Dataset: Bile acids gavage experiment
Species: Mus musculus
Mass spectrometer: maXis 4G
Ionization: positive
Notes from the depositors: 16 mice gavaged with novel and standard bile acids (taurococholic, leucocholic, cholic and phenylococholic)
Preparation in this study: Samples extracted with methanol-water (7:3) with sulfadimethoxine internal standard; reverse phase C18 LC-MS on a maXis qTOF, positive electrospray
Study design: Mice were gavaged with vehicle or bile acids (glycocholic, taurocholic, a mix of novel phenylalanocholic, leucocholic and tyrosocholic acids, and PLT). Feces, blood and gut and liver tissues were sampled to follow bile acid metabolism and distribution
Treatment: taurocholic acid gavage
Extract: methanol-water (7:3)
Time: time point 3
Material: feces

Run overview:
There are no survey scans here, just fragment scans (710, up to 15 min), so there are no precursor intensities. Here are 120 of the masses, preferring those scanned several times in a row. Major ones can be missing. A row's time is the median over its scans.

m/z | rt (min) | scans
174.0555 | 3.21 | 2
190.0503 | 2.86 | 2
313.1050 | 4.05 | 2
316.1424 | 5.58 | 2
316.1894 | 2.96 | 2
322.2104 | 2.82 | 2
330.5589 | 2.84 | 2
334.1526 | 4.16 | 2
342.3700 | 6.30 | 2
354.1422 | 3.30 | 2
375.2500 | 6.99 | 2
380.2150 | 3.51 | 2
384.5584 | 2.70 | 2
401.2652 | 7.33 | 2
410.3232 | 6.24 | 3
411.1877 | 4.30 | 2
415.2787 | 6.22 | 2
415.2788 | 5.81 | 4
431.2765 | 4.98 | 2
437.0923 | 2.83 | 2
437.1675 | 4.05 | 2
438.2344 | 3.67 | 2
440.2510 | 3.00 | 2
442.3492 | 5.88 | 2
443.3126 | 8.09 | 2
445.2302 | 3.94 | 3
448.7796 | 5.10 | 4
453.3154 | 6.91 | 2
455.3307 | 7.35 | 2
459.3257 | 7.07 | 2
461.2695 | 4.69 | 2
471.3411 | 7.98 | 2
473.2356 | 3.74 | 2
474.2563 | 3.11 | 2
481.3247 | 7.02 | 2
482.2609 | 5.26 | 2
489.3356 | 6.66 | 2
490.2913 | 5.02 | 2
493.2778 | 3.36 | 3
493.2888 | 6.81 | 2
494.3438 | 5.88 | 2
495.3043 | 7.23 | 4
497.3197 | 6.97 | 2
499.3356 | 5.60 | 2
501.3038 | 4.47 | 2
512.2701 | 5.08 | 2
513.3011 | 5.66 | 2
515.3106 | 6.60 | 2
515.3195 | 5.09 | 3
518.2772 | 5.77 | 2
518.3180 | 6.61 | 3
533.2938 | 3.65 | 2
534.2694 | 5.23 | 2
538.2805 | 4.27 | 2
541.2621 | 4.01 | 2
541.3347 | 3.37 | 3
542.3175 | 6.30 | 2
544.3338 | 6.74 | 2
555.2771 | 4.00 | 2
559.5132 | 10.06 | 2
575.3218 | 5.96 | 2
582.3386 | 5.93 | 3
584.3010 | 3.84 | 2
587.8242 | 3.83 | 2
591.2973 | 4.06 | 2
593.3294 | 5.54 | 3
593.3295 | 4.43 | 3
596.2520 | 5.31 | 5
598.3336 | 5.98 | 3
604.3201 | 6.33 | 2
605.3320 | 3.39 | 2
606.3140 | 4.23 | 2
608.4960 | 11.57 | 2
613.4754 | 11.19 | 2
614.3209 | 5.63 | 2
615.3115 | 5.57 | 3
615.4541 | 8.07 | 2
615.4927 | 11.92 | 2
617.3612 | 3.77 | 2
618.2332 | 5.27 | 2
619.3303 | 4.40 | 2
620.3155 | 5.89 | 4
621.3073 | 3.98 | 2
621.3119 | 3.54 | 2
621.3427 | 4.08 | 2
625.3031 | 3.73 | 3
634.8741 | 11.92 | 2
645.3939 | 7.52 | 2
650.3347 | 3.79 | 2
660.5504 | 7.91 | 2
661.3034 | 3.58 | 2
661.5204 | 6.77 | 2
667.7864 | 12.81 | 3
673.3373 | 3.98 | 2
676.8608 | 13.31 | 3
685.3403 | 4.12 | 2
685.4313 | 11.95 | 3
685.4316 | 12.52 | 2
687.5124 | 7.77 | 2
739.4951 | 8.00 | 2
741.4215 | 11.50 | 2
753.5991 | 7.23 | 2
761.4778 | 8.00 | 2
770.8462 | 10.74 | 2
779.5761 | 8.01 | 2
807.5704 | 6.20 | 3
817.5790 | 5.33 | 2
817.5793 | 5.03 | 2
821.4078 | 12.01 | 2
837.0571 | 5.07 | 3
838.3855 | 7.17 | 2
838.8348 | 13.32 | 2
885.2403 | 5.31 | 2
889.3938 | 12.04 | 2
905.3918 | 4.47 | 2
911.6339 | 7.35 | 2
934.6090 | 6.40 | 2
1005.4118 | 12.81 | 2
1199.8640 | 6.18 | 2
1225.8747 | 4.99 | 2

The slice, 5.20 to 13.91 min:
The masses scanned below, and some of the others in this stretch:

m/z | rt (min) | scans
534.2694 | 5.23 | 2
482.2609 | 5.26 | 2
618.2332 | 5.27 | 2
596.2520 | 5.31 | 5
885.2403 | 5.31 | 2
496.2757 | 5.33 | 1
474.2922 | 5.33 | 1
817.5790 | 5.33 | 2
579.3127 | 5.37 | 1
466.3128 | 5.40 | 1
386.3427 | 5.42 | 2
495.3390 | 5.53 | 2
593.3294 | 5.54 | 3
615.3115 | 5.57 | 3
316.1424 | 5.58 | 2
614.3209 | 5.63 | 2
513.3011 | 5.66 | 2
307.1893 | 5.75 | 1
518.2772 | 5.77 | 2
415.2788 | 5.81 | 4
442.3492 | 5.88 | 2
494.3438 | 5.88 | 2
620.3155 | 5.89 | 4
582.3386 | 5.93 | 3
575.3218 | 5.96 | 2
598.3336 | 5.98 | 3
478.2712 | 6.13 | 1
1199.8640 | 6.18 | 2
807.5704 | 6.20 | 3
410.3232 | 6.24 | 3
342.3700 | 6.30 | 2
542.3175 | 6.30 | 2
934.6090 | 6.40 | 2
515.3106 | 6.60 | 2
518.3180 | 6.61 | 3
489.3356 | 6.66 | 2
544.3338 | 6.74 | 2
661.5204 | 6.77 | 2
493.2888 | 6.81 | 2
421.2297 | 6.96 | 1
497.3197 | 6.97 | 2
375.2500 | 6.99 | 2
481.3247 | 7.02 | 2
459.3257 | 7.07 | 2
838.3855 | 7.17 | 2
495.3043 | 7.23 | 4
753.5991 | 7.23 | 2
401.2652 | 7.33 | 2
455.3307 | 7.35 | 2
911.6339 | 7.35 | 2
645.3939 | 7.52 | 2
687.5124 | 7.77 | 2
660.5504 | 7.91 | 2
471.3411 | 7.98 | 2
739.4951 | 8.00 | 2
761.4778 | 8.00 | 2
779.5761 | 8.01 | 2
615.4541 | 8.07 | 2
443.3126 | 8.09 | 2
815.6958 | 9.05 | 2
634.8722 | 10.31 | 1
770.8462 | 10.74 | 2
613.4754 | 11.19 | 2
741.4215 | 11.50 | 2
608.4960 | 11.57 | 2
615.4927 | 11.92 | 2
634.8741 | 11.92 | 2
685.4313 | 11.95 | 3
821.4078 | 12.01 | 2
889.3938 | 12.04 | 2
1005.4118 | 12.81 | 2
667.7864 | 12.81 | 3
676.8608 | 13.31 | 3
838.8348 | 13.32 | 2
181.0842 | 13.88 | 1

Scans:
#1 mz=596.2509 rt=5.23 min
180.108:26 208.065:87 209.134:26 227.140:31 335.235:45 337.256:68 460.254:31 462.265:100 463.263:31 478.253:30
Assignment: Tentative composition C26H46NO10S2+.
Possible structures for C26H45NO10S2 [M+H]+ (probability): 3-Sulfocholyltaurine, CC(CCC(=O)NCCS(=O)(=O)O)C1CCC2C3C(O)CC4CC(OS(=O)(=O)O)CCC4(C)C3CC(O)C12C, p=0.47; none of these, p=0.53
Peak formulas, by exact mass: m/z 209.134 C16H17+; m/z 208.065 C7H14NO4S+

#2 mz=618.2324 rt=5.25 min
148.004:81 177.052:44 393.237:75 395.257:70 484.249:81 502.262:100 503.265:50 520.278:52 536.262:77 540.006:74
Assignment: Tentative composition C26H45NNaO10S2+. Likely class: Steroids and steroid derivatives.
Peak formulas, by exact mass: m/z 177.052 C8H10NaO3+

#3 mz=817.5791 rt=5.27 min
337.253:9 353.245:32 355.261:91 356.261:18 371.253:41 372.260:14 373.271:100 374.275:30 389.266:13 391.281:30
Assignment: Composition C48H81O10+; not identified further. A better scan would help confirm this.

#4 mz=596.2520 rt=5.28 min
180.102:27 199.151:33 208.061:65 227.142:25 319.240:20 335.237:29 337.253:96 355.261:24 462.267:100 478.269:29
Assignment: C26H46NO10S2+; most likely C26H45NO10S2 as [M+H]+. No structure assigned. Likely class: Steroids and steroid derivatives.
Possible structures for C26H45NO10S2 [M+H]+ (probability): 3-Sulfocholyltaurine, CC(CCC(=O)NCCS(=O)(=O)O)C1CCC2C3C(O)CC4CC(OS(=O)(=O)O)CCC4(C)C3CC(O)C12C, p=0.19; CC(CCC(=O)NCCS(=O)(=O)O)C1CCC2C3C(OS(=O)(=O)O)CC4CC(O)CCC4(C)C3CC(O)C12C, p=0.12; CC(CCC(=O)NCCS(=O)(=O)O)C1CCC2C3C(OS(=O)(=O)O)C(O)C4CC(O)CCC4(C)C3CCC12C, p=0.05; none of these, p=0.64
Peak formulas, by exact mass: m/z 337.253 C24H33O+; m/z 335.237 C24H31O+; m/z 319.240 C24H31+; m/z 227.142 C16H19O+; m/z 208.061 C10H10NO4+; m/z 199.151 C12H23S+; m/z 180.102 C10H14NO2+

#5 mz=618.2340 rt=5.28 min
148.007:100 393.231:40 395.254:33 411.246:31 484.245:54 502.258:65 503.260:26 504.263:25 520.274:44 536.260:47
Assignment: Comes out with scan 4, and the two masses fit one molecule, C26H45NO10S2, as [M+H]+ there and [M+Na]+ here. [M+Na]+ of C26H45NO10S2; a weak lead is 3-Sulfocholyltaurine, CC(CCC(=O)NCCS(=O)(=O)O)C1CCC2C3C(O)CC4CC(OS(=O)(=O)O)CCC4(C)C3CC(O)C12C or something close to it. Likely class: Steroids and steroid derivatives.
Possible structures for C26H45NO10S2 [M+Na]+ (probability): 3-Sulfocholyltaurine, CC(CCC(=O)NCCS(=O)(=O)O)C1CCC2C3C(O)CC4CC(OS(=O)(=O)O)CCC4(C)C3CC(O)C12C, p=0.24; CC(CCC(=O)NCCS(=O)(=O)O)C1CCC2C3C(OS(=O)(=O)O)CC4CC(O)CCC4(C)C3CC(O)C12C, p=0.08; none of these, p=0.68
Peak formulas, by exact mass: m/z 520.274 C26H43NNaO6S+ loss of H2O4S; m/z 148.007 C4H6NO3S+

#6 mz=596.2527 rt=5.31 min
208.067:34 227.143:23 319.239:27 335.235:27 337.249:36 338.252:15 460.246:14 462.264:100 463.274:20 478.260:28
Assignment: Comes out with scan 5, and together they fit one molecule, C26H45NO10S2, as [M+Na]+ there and [M+H]+ here. The ion is then C26H46NO10S2+.
Possible structures for C26H45NO10S2 [M+H]+ (probability): 3-Sulfocholyltaurine, CC(CCC(=O)NCCS(=O)(=O)O)C1CCC2C3C(O)CC4CC(OS(=O)(=O)O)CCC4(C)C3CC(O)C12C, p=0.47; none of these, p=0.53
Peak formulas, by exact mass: m/z 463.274 C23H43O7S+; m/z 460.246 C23H40O7S+•; m/z 335.235 C24H31O+; m/z 227.143 C16H19O+

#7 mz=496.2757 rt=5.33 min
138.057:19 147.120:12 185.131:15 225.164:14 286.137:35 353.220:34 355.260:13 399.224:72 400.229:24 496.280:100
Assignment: Neutral losses: C2H8NO4P to 355.260. No formula scored well. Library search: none.

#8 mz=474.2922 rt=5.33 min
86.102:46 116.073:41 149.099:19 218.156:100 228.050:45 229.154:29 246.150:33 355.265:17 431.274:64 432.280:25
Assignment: No formula scored well. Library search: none.

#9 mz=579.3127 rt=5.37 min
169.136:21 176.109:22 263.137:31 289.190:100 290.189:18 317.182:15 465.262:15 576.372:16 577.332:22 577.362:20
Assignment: C32H43N4O6+; most likely C32H42N4O6 as [M+H]+. No structure assigned. A better scan would help confirm this.
Peak formulas, by exact mass: m/z 317.182 C13H25N4O5+; m/z 289.190 C17H25N2O2+

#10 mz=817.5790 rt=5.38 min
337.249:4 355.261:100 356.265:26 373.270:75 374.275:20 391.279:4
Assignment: Composition C48H81O10+; not identified further. A better scan would help confirm this.

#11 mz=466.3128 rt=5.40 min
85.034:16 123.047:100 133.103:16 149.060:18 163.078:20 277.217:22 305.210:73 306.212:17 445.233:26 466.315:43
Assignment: Tentative composition C26H44NO6+. Some main peaks are unassigned, so the spectrum may be mixed.

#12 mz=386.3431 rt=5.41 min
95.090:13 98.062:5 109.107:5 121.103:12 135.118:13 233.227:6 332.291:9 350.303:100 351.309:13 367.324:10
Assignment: By mass alone: 135.118 C10H15+. Tentative formulas, best first: C23H48NOS+ 0.31. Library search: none.

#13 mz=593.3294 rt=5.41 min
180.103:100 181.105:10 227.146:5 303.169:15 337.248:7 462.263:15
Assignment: [M+H]+ of C33H44N4O6; a weak lead is Urobilinogen, CCC1=C(C)C(Cc2[nH]c(Cc3[nH]c(CC4NC(=O)C(C)=C4CC)c(C)c3CCC(=O)O)c(CCC(=O)O)c2C)NC1=O or something close to it. A better scan would help confirm this.
Possible structures for C33H44N4O6 [M+H]+ (probability): Urobilinogen, CCC1=C(C)C(Cc2[nH]c(Cc3[nH]c(CC4NC(=O)C(C)=C4CC)c(C)c3CCC(=O)O)c(CCC(=O)O)c2C)NC1=O, p=0.34; CCC1=C(C)C(Cc2[nH]c(Cc3[nH]c(CC4NC(=O)C(CC)=C4C)c(C)c3CCC(=O)O)c(CCC(=O)O)c2C)NC1=O, p=0.04; CCC1=C(C)C(Cc2[nH]c(Cc3[nH]c(C=C4NC(=O)C(C)C4CC)c(C)c3CCC(=O)O)c(CCC(=O)O)c2C)NC1=O, p=0.03; none of these, p=0.59
Peak formulas, by exact mass: m/z 337.248 C19H33N2O3+; m/z 180.103 C10H14NO2+

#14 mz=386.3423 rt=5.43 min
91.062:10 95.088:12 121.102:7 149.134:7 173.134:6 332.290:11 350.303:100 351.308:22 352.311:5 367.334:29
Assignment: By mass alone: 149.134 C11H17+, 121.102 C9H13+. Tentative formulas, best first: C23H48NOS+ 0.09. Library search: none.

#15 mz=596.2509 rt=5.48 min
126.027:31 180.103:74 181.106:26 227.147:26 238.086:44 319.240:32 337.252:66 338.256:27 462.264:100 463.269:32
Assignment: Appears at about the same time as scan 5, and the two masses fit one molecule, C26H45NO10S2, as [M+Na]+ there and [M+H]+ here. [M+H]+ of C26H45NO10S2; a weak lead is 3-Sulfocholyltaurine, CC(CCC(=O)NCCS(=O)(=O)O)C1CCC2C3C(O)CC4CC(OS(=O)(=O)O)CCC4(C)C3CC(O)C12C or something close to it. Likely class: Steroids and steroid derivatives.
Possible structures for C26H45NO10S2 [M+H]+ (probability): 3-Sulfocholyltaurine, CC(CCC(=O)NCCS(=O)(=O)O)C1CCC2C3C(O)CC4CC(OS(=O)(=O)O)CCC4(C)C3CC(O)C12C, p=0.35; CC(CCC(=O)NCCS(=O)(=O)O)C1CCC2C3C(OS(=O)(=O)O)CC4CC(O)CCC4(C)C3CC(O)C12C, p=0.05; CC(CCC(=O)NCCS(=O)(=O)O)C1CCC2C3C(O)CC4CC(O)CCC4(C)C3CC(OS(=O)(=O)O)C12C (in silico), p=0.03; none of these, p=0.57
Peak formulas, by exact mass: m/z 337.252 C24H33O+; m/z 319.240 C24H31+; m/z 238.086 C15H12NO2+; m/z 227.147 C13H23OS+; m/z 180.103 C10H14NO2+

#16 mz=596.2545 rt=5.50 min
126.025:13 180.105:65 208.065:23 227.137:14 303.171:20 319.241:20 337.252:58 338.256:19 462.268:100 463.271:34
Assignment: This mass peaks at the same time as that of scan 5, and together they fit one molecule, C26H45NO10S2, as [M+Na]+ there and [M+H]+ here. [M+H]+ of C26H45NO10S2; a weak lead is 3-Sulfocholyltaurine, CC(CCC(=O)NCCS(=O)(=O)O)C1CCC2C3C(O)CC4CC(OS(=O)(=O)O)CCC4(C)C3CC(O)C12C or something close to it. Likely class: Steroids and steroid derivatives.
Possible structures for C26H45NO10S2 [M+H]+ (probability): 3-Sulfocholyltaurine, CC(CCC(=O)NCCS(=O)(=O)O)C1CCC2C3C(O)CC4CC(OS(=O)(=O)O)CCC4(C)C3CC(O)C12C, p=0.24; CC(CCC(=O)NCCS(=O)(=O)O)C1CCC2C3C(OS(=O)(=O)O)CC4CC(O)CCC4(C)C3CC(O)C12C, p=0.06; none of these, p=0.70
Peak formulas, by exact mass: m/z 337.252 C24H33O+; m/z 319.241 C24H31+; m/z 208.065 C7H14NO4S+; m/z 180.105 C7H18NO2S+

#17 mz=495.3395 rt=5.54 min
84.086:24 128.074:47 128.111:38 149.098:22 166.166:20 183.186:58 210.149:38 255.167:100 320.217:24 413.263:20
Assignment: Tentative composition C27H47N2O6+. A better scan would help confirm this. Some main peaks are unassigned, so the spectrum may be mixed.

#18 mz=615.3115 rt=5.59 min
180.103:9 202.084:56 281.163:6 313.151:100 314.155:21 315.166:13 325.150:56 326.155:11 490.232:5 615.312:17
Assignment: Elutes with scan 13, and the two masses fit one molecule, C33H44N4O6, as [M+H]+ there and [M+Na]+ here. [M+Na]+ of C33H44N4O6, probably Urobilinogen, CCC1=C(C)C(Cc2[nH]c(Cc3[nH]c(CC4NC(=O)C(C)=C4CC)c(C)c3CCC(=O)O)c(CCC(=O)O)c2C)NC1=O. Likely class: Tetrapyrroles and derivatives.
Possible structures for C33H44N4O6 [M+Na]+ (probability): Urobilinogen, CCC1=C(C)C(Cc2[nH]c(Cc3[nH]c(CC4NC(=O)C(C)=C4CC)c(C)c3CCC(=O)O)c(CCC(=O)O)c2C)NC1=O, p=0.71; CCC1=C(C)C(Cc2[nH]c(Cc3[nH]c(CC4NC(=O)C(CC)=C4C)c(C)c3CCC(=O)O)c(CCC(=O)O)c2C)NC1=O, p=0.08; none of these, p=0.21
Peak formulas, by exact mass: m/z 615.312 C33H44N4NaO6+ precursor; m/z 180.103 C10H14NO2+

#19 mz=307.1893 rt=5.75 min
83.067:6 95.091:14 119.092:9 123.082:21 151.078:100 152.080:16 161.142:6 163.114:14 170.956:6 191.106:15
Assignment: Tentative composition C18H27O4+. A better scan would help confirm this. Some main peaks are unassigned, so the spectrum may be mixed.

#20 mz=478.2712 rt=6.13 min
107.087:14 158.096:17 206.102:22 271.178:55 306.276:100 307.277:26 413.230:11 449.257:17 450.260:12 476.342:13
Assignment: By mass alone: 107.087 C8H11+. No formula scored well. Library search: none.

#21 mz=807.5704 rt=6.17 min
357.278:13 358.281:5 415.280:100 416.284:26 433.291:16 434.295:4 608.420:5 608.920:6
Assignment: Composition C48H80NaO8+; not identified further. Likely class: Steroids and steroid derivatives.
Peak formulas, by exact mass: m/z 415.280 C24H40NaO4+

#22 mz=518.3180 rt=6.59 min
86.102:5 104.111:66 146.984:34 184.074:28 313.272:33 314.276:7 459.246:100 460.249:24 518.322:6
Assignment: [M+Na]+ of LPC 16:0, C24H50NO7P.
Peak formulas, by exact mass: m/z 518.322 C24H50NNaO7P+ precursor; m/z 459.246 C21H41NaO7P+ loss of C3H9N; m/z 313.272 C19H37O3+; m/z 146.984 C4H4O4P+

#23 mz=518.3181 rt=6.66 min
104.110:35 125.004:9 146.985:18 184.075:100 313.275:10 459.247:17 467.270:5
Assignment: Composition C24H50NNaO7P+; not identified further. Likely class: Glycerophospholipids.
Peak formulas, by exact mass: m/z 459.247 C21H41NaO7P+ loss of C3H9N; m/z 313.275 C19H37O3+; m/z 184.075 C12H10NO+; m/z 146.985 C4H4O4P+

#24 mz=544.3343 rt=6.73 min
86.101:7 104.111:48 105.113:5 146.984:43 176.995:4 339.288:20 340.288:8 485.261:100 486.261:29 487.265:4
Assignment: C26H52NNaO7P+; most likely C26H52NO7P as [M+Na]+. No structure assigned. Likely class: Glycerophospholipids.
Peak formulas, by exact mass: m/z 486.261 C22H42NNaO7P+ loss of C4H10; m/z 485.261 C23H43NaO7P+ loss of C3H9N; m/z 146.984 C4H4O4P+

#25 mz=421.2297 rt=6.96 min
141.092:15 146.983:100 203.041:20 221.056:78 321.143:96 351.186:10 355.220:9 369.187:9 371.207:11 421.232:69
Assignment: [M+Na]+ of C18H39O7P; best candidate, uncertain: Tri(butoxyethyl)phosphate, CCCCOCCOP(=O)(OCCOCCCC)OCCOCCCC. Likely class: Organic phosphoric acids and derivatives.
Possible structures for C18H39O7P [M+Na]+ (probability): Tri(butoxyethyl)phosphate, CCCCOCCOP(=O)(OCCOCCCC)OCCOCCCC, p=0.61; none of these, p=0.39
Peak formulas, by exact mass: m/z 421.232 C18H39NaO7P+ precursor; m/z 321.143 C12H27NaO6P+; m/z 221.056 C6H15NaO5P+; m/z 146.983 C4H4O4P+; m/z 141.092 C8H13O2+

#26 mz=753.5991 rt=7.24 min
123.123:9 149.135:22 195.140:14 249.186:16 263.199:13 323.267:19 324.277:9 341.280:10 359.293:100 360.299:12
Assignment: Composition C48H81O6+; not identified further.
Peak formulas, by exact mass: m/z 359.293 C24H39O2+; m/z 263.199 C17H27O2+; m/z 249.186 C16H25O2+; m/z 195.140 C12H19O2+

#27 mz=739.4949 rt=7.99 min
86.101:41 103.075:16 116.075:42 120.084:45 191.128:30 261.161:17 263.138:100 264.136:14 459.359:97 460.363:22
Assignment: C42H67N4O7+; most likely C42H66N4O7 as [M+H]+. No structure assigned. Likely class: Carboxylic acids and derivatives.
Peak formulas, by exact mass: m/z 459.359 C28H47N2O3+; m/z 263.138 C14H19N2O3+; m/z 261.161 C15H21N2O2+; m/z 103.075 C5H11O2+

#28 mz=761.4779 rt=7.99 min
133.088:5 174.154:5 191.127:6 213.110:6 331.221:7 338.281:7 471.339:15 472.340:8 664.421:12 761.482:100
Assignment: Comes out with scan 27, and the two masses fit one molecule, C42H66N4O7, as [M+H]+ there and [M+Na]+ here. That would make the ion C42H66N4NaO7+.

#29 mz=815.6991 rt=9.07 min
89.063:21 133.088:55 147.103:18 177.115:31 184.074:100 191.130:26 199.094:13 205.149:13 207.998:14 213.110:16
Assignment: SM 42:1;O2, C47H95N2O6P, [M+H]+; sphingomyelin by its class-specific fragments.
Peak formulas, by exact mass: m/z 184.074 C5H15NO4P+; m/z 147.103 C7H15O3+

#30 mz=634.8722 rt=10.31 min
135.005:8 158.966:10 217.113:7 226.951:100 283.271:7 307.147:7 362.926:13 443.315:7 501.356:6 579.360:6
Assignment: Likely salt cluster ion. A better scan would help confirm this.

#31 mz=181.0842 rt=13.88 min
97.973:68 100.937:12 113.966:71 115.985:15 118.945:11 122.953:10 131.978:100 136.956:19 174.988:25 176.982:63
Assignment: Tentative composition C10H13O3+. The call may need more than this one scan. Some main peaks are unassigned, so the spectrum may be mixed.

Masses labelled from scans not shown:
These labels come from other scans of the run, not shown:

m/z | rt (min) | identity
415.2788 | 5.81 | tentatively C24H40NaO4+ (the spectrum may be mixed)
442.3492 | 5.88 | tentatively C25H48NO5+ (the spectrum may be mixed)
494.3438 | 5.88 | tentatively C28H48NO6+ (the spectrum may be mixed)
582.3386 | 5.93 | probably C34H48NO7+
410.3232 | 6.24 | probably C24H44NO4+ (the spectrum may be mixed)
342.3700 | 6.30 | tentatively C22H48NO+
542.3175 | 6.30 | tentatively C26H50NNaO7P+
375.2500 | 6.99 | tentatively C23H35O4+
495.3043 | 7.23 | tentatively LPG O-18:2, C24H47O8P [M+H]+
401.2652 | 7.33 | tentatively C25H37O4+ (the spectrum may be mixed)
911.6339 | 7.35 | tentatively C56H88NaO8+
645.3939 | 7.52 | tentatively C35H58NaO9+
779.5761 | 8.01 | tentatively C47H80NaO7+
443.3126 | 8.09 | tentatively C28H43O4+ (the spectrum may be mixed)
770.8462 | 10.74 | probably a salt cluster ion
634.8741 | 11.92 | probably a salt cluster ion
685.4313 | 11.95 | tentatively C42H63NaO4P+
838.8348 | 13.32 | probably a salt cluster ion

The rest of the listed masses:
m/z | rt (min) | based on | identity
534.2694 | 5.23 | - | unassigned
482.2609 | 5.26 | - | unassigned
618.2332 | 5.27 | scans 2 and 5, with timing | probably [M+Na]+ of the molecule that gives 596.2520 (tentatively 3-Sulfocholyltaurine or an isomer)
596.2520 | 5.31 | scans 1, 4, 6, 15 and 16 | tentatively 3-Sulfocholyltaurine or an isomer, C26H45NO10S2 [M+H]+
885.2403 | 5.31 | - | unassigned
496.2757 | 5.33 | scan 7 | unassigned
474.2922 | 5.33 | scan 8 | unassigned
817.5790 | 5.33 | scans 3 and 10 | probably C48H81O10+
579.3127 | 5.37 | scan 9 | probably C32H42N4O6 [M+H]+
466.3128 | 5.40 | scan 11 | tentatively C26H44NO6+ (the spectrum may be mixed)
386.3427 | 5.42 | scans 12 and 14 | unassigned
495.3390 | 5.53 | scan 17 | tentatively C27H47N2O6+ (the spectrum may be mixed)
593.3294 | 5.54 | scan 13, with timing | probably [M+H]+ of the molecule that gives 615.3115 (likely Urobilinogen)
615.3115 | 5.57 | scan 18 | likely Urobilinogen, C33H44N4O6 [M+Na]+
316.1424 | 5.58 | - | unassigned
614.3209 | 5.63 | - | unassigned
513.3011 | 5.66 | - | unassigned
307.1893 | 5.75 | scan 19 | tentatively C18H27O4+ (the spectrum may be mixed)
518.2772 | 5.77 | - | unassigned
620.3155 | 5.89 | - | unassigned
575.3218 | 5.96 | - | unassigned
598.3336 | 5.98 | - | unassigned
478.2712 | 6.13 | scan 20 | unassigned
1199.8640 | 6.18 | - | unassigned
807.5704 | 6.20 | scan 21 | C48H80NaO8+
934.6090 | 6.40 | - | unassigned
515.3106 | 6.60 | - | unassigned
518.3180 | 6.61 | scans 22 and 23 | LPC 16:0, C24H50NO7P [M+Na]+
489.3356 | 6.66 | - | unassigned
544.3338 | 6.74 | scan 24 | probably C26H52NO7P [M+Na]+
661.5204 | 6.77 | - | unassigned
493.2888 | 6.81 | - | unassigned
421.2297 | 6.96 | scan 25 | tentatively Tri(butoxyethyl)phosphate, C18H39O7P [M+Na]+, usually a lab contaminant
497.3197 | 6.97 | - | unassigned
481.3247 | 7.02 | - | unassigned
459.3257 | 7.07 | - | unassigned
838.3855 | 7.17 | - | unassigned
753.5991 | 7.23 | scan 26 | C48H81O6+
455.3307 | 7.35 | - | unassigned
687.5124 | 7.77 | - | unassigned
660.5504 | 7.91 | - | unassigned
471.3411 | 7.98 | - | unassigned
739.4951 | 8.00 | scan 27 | probably C42H66N4O7 [M+H]+
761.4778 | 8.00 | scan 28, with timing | probably [M+Na]+ of the molecule that gives 739.4951 (C42H66N4O7)
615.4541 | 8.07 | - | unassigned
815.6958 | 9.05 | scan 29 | SM 42:1;O2, C47H95N2O6P [M+H]+
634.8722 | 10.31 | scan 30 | probably a salt cluster ion
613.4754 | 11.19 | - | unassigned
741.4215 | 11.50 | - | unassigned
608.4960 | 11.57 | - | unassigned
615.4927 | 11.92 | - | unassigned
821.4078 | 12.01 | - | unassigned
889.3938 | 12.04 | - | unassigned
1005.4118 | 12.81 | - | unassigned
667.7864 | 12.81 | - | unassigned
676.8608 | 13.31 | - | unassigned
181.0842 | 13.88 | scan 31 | tentatively C10H13O3+ (the spectrum may be mixed)

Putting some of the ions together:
- At 5.31 min, 2 masses probably come from one molecule, tentatively 3-Sulfocholyltaurine or an isomer (C26H45NO10S2): 596.2520 [M+H]+ and 618.2332 [M+Na]+.
- At 5.57 min, 2 masses probably come from one molecule, likely Urobilinogen (C33H44N4O6): 615.3115 [M+Na]+ and 593.3294 [M+H]+.
- At 8.00 min, 2 masses probably come from one molecule, C42H66N4O7: 739.4951 [M+H]+ and 761.4778 [M+Na]+.